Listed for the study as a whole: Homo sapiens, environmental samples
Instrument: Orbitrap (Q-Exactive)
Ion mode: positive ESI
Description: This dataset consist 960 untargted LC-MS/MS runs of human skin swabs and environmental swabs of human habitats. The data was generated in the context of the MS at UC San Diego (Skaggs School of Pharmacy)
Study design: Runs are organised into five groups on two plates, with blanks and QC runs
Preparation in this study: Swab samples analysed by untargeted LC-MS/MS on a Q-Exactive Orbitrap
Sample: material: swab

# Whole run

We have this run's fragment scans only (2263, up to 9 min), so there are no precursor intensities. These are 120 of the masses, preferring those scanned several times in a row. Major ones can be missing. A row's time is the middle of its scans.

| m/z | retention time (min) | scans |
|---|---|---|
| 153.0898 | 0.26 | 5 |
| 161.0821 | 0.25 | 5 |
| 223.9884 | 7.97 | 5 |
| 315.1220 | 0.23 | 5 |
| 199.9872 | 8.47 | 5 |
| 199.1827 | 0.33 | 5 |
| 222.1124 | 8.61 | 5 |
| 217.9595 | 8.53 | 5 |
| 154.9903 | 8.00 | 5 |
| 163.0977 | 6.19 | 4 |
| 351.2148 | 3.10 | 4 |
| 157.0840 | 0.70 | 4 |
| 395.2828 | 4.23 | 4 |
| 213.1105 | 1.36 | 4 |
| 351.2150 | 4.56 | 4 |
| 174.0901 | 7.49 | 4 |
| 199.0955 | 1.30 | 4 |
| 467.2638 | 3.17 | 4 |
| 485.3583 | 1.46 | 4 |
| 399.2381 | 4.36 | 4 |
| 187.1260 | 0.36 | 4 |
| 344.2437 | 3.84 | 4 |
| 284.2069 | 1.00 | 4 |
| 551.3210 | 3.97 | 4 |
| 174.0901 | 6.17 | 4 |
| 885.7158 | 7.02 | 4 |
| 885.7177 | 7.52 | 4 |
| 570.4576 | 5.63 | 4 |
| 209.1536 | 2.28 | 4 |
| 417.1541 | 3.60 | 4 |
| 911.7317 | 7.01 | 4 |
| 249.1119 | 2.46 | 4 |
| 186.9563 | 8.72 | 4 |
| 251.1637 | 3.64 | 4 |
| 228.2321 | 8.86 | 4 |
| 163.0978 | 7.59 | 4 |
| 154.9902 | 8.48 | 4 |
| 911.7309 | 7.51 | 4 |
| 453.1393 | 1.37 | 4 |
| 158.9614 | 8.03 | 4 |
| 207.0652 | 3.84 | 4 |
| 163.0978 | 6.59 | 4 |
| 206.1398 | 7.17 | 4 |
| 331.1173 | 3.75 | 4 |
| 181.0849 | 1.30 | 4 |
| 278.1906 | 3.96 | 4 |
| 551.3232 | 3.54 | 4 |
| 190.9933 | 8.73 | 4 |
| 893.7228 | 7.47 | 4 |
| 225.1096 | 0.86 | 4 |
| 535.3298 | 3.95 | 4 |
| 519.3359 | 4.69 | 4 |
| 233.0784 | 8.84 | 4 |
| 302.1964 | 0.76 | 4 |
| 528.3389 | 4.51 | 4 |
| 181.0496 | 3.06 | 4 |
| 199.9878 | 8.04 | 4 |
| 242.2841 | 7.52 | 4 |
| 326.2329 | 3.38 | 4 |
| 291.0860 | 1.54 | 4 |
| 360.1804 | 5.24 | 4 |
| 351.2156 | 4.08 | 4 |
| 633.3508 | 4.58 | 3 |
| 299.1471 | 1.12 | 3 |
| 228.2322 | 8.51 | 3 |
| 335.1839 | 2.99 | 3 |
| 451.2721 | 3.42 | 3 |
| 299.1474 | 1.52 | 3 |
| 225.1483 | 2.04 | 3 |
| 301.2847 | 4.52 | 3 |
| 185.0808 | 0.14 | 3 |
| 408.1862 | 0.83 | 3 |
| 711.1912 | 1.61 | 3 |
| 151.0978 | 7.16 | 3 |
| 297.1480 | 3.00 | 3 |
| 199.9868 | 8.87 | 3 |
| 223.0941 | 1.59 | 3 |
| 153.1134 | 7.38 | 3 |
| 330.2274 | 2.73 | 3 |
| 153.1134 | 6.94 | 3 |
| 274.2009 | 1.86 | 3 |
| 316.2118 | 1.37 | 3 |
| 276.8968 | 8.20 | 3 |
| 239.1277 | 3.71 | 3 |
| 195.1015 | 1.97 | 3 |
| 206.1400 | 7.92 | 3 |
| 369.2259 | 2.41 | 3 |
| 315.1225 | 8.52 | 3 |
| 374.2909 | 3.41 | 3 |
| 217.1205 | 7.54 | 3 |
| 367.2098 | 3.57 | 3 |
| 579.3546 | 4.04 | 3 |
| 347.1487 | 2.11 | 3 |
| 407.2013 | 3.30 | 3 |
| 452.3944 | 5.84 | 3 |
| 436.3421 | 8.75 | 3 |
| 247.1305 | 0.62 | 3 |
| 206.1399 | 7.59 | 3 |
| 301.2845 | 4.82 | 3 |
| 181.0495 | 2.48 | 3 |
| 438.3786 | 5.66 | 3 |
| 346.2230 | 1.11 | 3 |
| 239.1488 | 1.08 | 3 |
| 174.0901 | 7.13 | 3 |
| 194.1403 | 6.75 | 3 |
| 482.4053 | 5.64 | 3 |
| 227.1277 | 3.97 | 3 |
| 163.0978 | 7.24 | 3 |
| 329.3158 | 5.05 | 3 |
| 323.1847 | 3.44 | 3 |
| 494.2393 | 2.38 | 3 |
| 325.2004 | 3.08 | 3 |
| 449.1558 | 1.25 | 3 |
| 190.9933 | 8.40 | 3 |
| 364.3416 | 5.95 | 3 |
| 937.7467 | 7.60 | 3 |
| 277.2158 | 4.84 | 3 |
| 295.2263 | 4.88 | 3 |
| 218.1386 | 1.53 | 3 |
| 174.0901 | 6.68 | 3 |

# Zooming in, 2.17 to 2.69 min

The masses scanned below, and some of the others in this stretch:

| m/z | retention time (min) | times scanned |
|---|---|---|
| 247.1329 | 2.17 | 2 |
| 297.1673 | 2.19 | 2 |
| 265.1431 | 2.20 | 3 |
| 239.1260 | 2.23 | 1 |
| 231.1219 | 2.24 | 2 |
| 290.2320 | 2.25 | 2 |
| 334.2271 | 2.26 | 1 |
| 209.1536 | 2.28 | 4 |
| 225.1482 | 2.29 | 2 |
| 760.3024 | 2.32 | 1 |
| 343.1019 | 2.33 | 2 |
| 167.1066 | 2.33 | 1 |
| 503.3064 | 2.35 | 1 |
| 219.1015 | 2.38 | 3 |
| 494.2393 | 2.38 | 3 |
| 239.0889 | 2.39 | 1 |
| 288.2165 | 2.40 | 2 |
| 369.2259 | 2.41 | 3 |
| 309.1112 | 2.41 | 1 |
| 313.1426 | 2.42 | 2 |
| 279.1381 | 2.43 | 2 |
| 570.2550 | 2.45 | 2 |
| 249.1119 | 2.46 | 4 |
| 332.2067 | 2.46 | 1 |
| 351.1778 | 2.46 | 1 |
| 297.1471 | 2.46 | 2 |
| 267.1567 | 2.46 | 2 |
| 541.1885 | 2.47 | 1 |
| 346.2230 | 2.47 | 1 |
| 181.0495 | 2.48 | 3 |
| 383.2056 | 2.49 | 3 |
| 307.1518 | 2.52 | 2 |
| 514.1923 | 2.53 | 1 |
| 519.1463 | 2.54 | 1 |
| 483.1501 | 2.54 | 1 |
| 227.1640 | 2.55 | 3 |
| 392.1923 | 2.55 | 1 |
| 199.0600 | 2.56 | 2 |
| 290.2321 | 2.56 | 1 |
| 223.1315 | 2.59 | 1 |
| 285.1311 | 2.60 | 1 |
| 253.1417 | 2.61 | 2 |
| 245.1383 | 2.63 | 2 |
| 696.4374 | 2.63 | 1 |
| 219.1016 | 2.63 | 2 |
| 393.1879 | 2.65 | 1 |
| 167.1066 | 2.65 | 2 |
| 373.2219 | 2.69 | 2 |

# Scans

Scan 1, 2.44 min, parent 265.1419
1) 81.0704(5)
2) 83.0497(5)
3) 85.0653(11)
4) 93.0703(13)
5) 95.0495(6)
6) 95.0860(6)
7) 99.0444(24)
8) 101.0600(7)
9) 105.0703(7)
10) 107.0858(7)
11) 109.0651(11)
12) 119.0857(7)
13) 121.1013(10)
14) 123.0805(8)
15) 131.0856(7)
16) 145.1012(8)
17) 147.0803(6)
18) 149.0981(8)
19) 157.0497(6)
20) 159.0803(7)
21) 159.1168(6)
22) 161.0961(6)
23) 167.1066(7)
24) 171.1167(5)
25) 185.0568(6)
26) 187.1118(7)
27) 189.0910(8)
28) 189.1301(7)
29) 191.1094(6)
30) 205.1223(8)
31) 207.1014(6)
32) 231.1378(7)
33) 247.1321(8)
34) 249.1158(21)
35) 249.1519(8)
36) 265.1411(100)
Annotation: Neutral losses: H2O to 247.1321. Low-mass fragments fit 171.1167 C13H15+, 159.1168 C12H15+, 145.1012 C11H13+, 131.0856 C10H11+, 121.1013 C9H13+, 119.0857 C9H11+, 109.0651 C7H9O+, 107.0858 C8H11+, 105.0703 C8H9+, 101.0600 C5H9O2+, 99.0444 C5H7O2+, 95.0860 C7H11+, 95.0495 C6H7O+, 93.0703 C7H9+, 85.0653 C5H9O+, 83.0497 C5H7O+, 81.0704 C6H9+. Formula: undetermined. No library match.

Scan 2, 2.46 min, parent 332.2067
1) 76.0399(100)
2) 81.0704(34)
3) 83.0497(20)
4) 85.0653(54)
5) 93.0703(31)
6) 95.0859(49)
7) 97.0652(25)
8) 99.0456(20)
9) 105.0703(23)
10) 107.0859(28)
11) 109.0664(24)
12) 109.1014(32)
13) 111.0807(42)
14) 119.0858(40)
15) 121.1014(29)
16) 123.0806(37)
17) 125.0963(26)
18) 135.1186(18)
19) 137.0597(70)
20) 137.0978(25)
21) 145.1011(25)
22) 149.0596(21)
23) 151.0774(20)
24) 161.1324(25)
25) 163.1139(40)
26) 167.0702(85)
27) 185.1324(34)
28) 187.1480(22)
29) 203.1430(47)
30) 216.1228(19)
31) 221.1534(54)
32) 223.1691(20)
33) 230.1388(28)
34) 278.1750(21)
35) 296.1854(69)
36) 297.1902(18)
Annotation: Best ion formula, uncertain: C16H30NO6+. Estimated probability 0.59.
Assigned peaks: 76.0399 C2H6NO2+; 81.0704 C6H9+; 83.0497 C5H7O+; 85.0653 C5H9O+; 93.0703 C7H9+; 95.0859 C7H11+; 97.0652 C6H9O+; 105.0703 C8H9+; 107.0859 C8H11+; 109.1014 C8H13+; 111.0807 C7H11O+; 119.0858 C9H11+; 121.1014 C9H13+; 137.0597 C8H9O2+; 145.1011 C11H13+; 149.0596 C9H9O2+; 161.1324 C12H17+; 167.0702 C9H11O3+; 185.1324 C14H17+; 187.1480 C14H19+; 203.1430 C14H19O+; 216.1228 C10H18NO4+; 221.1534 C14H21O2+; 223.1691 C14H23O2+; 230.1388 C11H20NO4+; 278.1750 C16H24NO3+; 296.1854 C16H26NO4+

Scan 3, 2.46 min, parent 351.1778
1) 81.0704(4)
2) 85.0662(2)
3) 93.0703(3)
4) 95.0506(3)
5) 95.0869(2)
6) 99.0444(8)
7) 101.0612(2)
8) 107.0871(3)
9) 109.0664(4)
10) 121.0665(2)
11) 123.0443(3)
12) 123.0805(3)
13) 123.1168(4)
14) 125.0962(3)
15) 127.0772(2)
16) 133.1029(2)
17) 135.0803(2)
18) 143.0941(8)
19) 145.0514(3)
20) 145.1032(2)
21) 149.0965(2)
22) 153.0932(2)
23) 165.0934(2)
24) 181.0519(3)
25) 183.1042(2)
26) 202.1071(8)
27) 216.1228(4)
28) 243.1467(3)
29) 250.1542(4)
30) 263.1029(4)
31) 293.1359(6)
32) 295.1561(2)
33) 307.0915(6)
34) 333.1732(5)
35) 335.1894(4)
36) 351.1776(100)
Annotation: Low-mass fragments fit 149.0965 C10H13O+, 123.1168 C9H15+, 123.0443 C7H7O2+, 99.0444 C5H7O2+, 93.0703 C7H9+, 81.0704 C6H9+. Formula: undetermined. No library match.

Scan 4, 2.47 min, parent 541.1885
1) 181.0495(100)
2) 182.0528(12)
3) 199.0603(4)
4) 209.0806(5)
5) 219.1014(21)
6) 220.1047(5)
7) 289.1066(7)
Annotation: Ion C23H34NaO13+, likely [M+Na]+ of C23H34O13; structure open. This scan alone may not settle the call. Estimated probability 0.84.
Assigned peaks: 181.0495 C9H9O4+; 199.0603 C9H11O5+; 209.0806 C11H13O4+; 219.1014 C13H15O3+; 289.1066 C16H17O5+

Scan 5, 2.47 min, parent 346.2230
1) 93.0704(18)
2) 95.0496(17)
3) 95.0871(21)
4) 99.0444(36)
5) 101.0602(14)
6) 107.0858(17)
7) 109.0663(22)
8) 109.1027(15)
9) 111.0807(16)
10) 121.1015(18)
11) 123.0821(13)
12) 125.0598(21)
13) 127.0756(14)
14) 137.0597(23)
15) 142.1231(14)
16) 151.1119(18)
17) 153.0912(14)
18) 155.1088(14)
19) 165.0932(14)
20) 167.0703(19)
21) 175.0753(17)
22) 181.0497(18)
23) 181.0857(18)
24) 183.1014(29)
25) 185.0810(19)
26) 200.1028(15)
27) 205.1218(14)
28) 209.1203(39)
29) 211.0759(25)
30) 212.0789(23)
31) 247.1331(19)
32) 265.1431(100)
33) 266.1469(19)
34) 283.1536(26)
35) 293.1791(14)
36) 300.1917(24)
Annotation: Best ion formula, uncertain: C17H32NO6+. This scan alone may not settle the call. Estimated probability 0.60.
Assigned peaks: 93.0704 C7H9+; 95.0496 C6H7O+; 99.0444 C5H7O2+; 101.0602 C5H9O2+; 107.0858 C8H11+; 111.0807 C7H11O+; 121.1015 C9H13+; 125.0598 C7H9O2+; 127.0756 C7H11O2+; 137.0597 C8H9O2+; 142.1231 C8H16NO+; 151.1119 C10H15O+; 153.0912 C9H13O2+; 167.0703 C9H11O3+; 175.0753 C11H11O2+; 181.0497 C9H9O4+; 181.0857 C10H13O3+; 183.1014 C10H15O3+; 185.0810 C9H13O4+; 247.1331 C15H19O3+; 265.1431 C15H21O4+; 283.1536 C15H23O5+

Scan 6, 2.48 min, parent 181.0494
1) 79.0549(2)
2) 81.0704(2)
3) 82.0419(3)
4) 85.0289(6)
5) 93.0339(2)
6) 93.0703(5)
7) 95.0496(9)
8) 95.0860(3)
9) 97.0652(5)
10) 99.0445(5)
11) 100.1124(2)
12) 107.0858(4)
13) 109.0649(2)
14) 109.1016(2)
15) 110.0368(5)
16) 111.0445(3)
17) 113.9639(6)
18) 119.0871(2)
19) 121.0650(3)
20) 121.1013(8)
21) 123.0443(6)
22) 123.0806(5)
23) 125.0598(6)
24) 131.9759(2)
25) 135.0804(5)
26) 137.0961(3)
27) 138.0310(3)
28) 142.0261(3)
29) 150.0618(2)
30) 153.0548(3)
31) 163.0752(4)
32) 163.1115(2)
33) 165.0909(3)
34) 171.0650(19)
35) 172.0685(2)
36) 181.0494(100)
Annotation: Ion formula C9H9O4+; adduct and structure open.

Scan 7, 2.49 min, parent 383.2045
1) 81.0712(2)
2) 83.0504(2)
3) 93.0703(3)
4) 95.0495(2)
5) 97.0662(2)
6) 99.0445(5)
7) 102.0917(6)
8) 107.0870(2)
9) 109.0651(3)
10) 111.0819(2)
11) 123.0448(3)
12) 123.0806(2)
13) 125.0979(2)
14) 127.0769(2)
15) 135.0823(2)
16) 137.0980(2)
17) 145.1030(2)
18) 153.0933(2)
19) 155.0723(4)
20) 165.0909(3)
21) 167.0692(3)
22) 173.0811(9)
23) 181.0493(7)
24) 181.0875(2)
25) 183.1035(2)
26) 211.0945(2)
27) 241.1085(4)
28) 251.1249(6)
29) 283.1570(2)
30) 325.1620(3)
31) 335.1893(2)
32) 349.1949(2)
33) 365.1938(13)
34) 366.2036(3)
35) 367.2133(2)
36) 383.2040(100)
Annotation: Best ion formula, uncertain: C18H32NaO7+. This scan alone may not settle the call.

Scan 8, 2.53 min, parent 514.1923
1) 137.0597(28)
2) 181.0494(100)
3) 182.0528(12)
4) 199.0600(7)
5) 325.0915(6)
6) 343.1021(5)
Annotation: Tentatively COc1cc(CO)ccc1OC1OC(COC(=O)c2cc(OC)c(O)c(OC)c2)C(O)C(O)C1O or a related isomer (C23H28O12, [M+NH4]+). Estimated probability 0.58.
Assigned peaks: 137.0597 C8H9O2+; 181.0494 C9H9O4+; 199.0600 C9H11O5+; 325.0915 C15H17O8+; 343.1021 C15H19O9+

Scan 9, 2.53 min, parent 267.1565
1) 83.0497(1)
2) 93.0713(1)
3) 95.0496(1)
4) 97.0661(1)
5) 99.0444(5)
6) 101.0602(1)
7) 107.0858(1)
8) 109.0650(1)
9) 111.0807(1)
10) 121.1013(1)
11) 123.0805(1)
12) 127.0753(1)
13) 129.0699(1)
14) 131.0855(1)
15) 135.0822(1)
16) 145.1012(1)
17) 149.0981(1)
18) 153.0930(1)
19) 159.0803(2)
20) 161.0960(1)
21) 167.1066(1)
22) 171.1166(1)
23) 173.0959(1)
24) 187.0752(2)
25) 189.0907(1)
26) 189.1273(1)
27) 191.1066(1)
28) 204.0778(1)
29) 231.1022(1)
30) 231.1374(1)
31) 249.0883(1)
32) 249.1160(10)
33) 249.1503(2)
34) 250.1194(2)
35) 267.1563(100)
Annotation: Ion formula C13H24NaO4+; adduct and structure open. This ion alone may not settle the call.

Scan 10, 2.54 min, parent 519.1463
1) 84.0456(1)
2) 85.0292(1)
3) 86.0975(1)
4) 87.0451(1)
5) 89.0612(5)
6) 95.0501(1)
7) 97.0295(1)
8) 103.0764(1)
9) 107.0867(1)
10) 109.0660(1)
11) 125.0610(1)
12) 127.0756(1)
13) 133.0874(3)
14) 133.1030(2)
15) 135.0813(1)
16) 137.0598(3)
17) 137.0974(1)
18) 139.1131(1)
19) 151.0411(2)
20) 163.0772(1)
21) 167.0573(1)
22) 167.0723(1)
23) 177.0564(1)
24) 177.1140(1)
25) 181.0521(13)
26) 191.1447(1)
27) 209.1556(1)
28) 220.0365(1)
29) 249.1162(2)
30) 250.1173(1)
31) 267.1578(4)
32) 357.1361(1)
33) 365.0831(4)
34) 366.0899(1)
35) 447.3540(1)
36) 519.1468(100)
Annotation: Appears at about the same time as scan 8, and the two masses fit one molecule, C23H28O12, as [M+NH4]+ there and [M+Na]+ here. That would make the ion C23H28NaO12+.

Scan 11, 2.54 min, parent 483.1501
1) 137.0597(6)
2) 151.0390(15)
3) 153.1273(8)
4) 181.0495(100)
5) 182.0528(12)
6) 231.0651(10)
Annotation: Ion C22H27O12+, likely [M+H]+ of C22H26O12; structure open. Estimated probability 1.00.
Assigned peaks: 137.0597 C8H9O2+; 151.0390 C8H7O3+; 153.1273 C10H17O+; 181.0495 C9H9O4+; 231.0651 C13H11O4+
Candidates for C22H26O12 [M+H]+, with the chance of each: COc1cc(OC2OC(COC(=O)c3cc(OC)c(O)c(OC)c3)C(O)C(O)C2O)ccc1O: 0.13; 4-Hydroxy-2-methoxyphenol 1-O-(6-O-syringoyl)glucoside, COc1cc(O)ccc1OC1OC(COC(=O)c2cc(OC)c(O)c(OC)c2)C(O)C(O)C1O: 0.07; something else: 0.80

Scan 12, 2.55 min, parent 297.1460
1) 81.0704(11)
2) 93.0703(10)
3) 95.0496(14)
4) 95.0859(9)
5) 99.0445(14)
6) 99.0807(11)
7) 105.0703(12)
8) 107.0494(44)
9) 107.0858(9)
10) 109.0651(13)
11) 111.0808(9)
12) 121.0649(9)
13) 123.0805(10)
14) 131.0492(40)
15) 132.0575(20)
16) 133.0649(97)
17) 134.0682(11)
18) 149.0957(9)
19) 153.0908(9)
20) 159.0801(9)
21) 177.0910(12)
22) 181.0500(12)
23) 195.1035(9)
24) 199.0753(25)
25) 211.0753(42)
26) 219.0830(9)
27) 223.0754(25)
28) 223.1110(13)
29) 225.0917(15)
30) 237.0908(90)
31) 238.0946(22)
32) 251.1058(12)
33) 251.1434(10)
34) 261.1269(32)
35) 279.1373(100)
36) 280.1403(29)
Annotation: Low-mass fragments fit 121.0649 C8H9O+, 111.0808 C7H11O+, 109.0651 C7H9O+, 107.0858 C8H11+, 107.0494 C7H7O+, 105.0703 C8H9+, 99.0807 C6H11O+, 99.0445 C5H7O2+, 95.0859 C7H11+, 95.0496 C6H7O+, 93.0703 C7H9+, 81.0704 C6H9+. Formula: undetermined. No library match.

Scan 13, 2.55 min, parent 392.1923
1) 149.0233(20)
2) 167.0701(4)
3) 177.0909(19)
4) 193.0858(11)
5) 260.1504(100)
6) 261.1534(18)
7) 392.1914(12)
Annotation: Reads as magnesium adduct ion (MgC16H33N2O5Cl+). Estimated probability 0.54.

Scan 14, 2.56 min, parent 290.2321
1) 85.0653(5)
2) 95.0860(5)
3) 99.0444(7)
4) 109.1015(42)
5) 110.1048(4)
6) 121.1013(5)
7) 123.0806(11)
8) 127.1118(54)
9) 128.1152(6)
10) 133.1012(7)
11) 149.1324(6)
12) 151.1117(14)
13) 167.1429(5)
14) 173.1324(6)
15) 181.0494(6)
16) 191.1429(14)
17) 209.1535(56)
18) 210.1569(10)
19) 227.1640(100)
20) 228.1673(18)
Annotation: Ion C15H32NO4+, likely [M+NH4]+ of C15H28O4; structure open. Estimated probability 0.86.
Assigned peaks: 85.0653 C5H9O+; 95.0860 C7H11+; 99.0444 C5H7O2+; 109.1015 C8H13+; 121.1013 C9H13+; 127.1118 C8H15O+; 133.1012 C10H13+; 149.1324 C11H17+; 151.1117 C10H15O+; 173.1324 C13H17+; 191.1429 C13H19O+; 209.1535 C13H21O2+; 227.1640 C13H23O3+

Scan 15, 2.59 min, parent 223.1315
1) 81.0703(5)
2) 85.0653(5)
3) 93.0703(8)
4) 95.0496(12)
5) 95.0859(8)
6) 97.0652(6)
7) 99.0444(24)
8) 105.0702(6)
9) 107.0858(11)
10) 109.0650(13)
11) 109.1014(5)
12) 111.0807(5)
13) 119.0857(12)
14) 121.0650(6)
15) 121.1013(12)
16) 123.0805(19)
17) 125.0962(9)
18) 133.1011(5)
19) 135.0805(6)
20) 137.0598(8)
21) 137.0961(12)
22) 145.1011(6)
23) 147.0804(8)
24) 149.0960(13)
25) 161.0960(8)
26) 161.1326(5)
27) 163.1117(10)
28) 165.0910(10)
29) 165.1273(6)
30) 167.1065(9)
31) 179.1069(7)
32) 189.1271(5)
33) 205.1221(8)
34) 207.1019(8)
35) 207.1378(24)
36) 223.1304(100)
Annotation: Neutral losses: H2O to 205.1221, C2H4O2 to 163.1117. Low-mass fragments fit 163.1117 C11H15O+, 161.1326 C12H17+, 149.0960 C10H13O+, 145.1011 C11H13+, 137.0961 C9H13O+, 133.1011 C10H13+, 121.1013 C9H13+, 121.0650 C8H9O+, 119.0857 C9H11+, 111.0807 C7H11O+, 109.1014 C8H13+, 109.0650 C7H9O+, 107.0858 C8H11+, 105.0702 C8H9+, 99.0444 C5H7O2+, 97.0652 C6H9O+, 95.0859 C7H11+, 95.0496 C6H7O+, 93.0703 C7H9+, 85.0653 C5H9O+, 81.0703 C6H9+. Formula: undetermined. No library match.

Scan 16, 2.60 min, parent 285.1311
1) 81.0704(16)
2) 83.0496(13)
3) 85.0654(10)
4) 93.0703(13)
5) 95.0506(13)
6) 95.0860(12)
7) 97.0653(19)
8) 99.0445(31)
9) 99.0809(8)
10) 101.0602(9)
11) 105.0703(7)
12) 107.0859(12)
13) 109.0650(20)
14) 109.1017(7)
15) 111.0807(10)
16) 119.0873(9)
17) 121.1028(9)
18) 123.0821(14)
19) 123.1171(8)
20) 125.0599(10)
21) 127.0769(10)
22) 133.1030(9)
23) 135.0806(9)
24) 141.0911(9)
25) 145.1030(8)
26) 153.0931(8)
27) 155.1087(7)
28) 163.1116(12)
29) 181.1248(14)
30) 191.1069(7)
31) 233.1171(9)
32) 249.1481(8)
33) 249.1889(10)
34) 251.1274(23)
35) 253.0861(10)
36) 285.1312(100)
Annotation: Best ion formula, uncertain: C12H22NaO6+. This scan alone may not settle the call. Estimated probability 0.76.
Assigned peaks: 81.0704 C6H9+; 83.0496 C5H7O+; 85.0654 C5H9O+; 93.0703 C7H9+; 95.0860 C7H11+; 97.0653 C6H9O+; 99.0445 C5H7O2+; 99.0809 C6H11O+; 101.0602 C5H9O2+; 105.0703 C8H9+; 107.0859 C8H11+; 109.0650 C7H9O+; 109.1017 C8H13+; 111.0807 C7H11O+; 123.1171 C9H15+; 125.0599 C7H9O2+; 141.0911 C8H13O2+; 163.1116 C11H15O+; 191.1069 C12H15O2+; 285.1312 C12H22NaO6+ (precursor)

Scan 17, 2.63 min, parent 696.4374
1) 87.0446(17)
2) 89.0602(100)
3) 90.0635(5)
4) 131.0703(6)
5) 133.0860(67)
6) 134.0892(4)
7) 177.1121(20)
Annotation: Likely HO-PEG15-OH, OCCOCCOCCOCCOCCOCCOCCOCCOCCOCCOCCOCCOCCOCCOCCO (C30H62O16, [M+NH4]+). Estimated probability 0.89.
Assigned peaks: 87.0446 C4H7O2+; 89.0602 C4H9O2+ (*CCOCCO); 131.0703 C6H11O3+; 133.0860 C6H13O3+ (*CCOCCOCCO); 177.1121 C8H17O4+ (*CCOCCOCCOCCO)
Candidates for C30H62O16 [M+NH4]+, with the chance of each: HO-PEG15-OH, OCCOCCOCCOCCOCCOCCOCCOCCOCCOCCOCCOCCOCCOCCOCCO: 0.89; something else: 0.11

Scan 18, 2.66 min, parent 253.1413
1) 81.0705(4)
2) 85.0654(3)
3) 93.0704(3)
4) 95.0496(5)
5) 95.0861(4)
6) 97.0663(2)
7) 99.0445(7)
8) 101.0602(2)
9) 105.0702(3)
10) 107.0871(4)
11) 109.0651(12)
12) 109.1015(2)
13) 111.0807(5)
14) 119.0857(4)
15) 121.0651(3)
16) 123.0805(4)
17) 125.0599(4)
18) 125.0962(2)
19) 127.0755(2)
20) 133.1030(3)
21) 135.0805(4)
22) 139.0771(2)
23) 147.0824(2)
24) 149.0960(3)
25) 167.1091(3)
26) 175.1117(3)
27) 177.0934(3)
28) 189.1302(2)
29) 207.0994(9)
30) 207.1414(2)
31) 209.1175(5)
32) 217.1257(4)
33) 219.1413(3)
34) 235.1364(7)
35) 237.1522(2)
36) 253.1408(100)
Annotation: Best ion formula, uncertain: C12H22NaO4+. This spectrum alone may not be enough to confirm it. Estimated probability 0.70.
Assigned peaks: 81.0705 C6H9+; 85.0654 C5H9O+; 93.0704 C7H9+; 95.0496 C6H7O+; 95.0861 C7H11+; 99.0445 C5H7O2+; 101.0602 C5H9O2+; 105.0702 C8H9+; 109.0651 C7H9O+; 109.1015 C8H13+; 111.0807 C7H11O+; 119.0857 C9H11+; 121.0651 C8H9O+; 125.0599 C7H9O2+; 127.0755 C7H11O2+; 149.0960 C10H13O+; 175.1117 C12H15O+; 207.0994 C10H16NaO3+; 253.1408 C12H22NaO4+ (precursor)

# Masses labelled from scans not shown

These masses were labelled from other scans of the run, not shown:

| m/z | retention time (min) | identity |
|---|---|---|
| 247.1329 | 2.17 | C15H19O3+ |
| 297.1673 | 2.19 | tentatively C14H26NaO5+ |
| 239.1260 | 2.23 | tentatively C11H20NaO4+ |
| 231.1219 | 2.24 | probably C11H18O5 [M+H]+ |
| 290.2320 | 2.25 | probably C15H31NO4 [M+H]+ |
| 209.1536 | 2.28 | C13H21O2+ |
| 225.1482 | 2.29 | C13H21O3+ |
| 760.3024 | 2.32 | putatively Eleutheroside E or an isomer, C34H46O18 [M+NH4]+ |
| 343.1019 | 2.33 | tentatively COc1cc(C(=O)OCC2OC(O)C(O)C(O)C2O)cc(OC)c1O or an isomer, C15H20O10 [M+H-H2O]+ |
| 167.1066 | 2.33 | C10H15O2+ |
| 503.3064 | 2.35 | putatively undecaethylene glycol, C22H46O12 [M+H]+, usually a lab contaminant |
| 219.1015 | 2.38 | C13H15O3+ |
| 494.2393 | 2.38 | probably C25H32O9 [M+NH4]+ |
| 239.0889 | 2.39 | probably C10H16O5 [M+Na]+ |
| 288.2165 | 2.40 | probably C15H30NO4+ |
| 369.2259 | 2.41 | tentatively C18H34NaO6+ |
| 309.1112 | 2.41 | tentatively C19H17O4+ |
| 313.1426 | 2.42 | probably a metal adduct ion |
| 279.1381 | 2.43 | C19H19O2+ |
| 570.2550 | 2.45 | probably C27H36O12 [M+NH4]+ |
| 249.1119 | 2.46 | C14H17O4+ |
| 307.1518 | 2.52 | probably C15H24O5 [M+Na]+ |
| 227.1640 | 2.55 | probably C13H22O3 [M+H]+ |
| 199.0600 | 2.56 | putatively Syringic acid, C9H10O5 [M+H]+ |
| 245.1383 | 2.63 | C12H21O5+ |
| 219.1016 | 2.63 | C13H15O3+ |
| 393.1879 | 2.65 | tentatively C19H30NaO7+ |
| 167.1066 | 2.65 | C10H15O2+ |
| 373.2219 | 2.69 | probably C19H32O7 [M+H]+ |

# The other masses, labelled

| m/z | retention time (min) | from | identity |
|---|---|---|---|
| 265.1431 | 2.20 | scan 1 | unlabelled |
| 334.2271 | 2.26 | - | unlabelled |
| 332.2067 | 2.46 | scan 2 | tentatively C16H30NO6+ |
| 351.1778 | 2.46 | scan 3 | unlabelled |
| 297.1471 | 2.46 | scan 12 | unlabelled |
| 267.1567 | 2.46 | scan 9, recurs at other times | probably C13H24NaO4+ (perhaps background, or a peak's tail) |
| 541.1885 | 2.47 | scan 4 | probably C23H34O13 [M+Na]+ |
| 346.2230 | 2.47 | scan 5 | tentatively C17H32NO6+ |
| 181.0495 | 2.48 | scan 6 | probably C9H9O4+ |
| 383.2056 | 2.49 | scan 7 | tentatively C18H32NaO7+ |
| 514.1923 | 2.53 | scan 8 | tentatively COc1cc(CO)ccc1OC1OC(COC(=O)c2cc(OC)c(O)c(OC)c2)C(O)C(O)C1O or an isomer, C23H28O12 [M+NH4]+ |
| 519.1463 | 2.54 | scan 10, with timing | probably [M+Na]+ of the molecule that gives 514.1923 (C23H28O12) |
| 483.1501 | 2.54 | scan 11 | probably C22H26O12 [M+H]+ |
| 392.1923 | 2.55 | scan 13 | probably a magnesium adduct ion |
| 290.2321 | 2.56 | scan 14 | probably C15H28O4 [M+NH4]+ |
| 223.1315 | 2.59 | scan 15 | unlabelled |
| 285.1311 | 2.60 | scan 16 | tentatively C12H22NaO6+ |
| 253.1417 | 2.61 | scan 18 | tentatively C12H22NaO4+ |
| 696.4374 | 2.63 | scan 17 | likely HO-PEG15-OH, C30H62O16 [M+NH4]+, usually a lab contaminant |

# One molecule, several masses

- At 2.53 min, 2 masses probably come from one molecule, tentatively COc1cc(CO)ccc1OC1OC(COC(=O)c2cc(OC)c(O)c(OC)c2)C(O)C(O)C1O or an isomer (C23H28O12): 514.1923 [M+NH4]+ and 519.1463 [M+Na]+.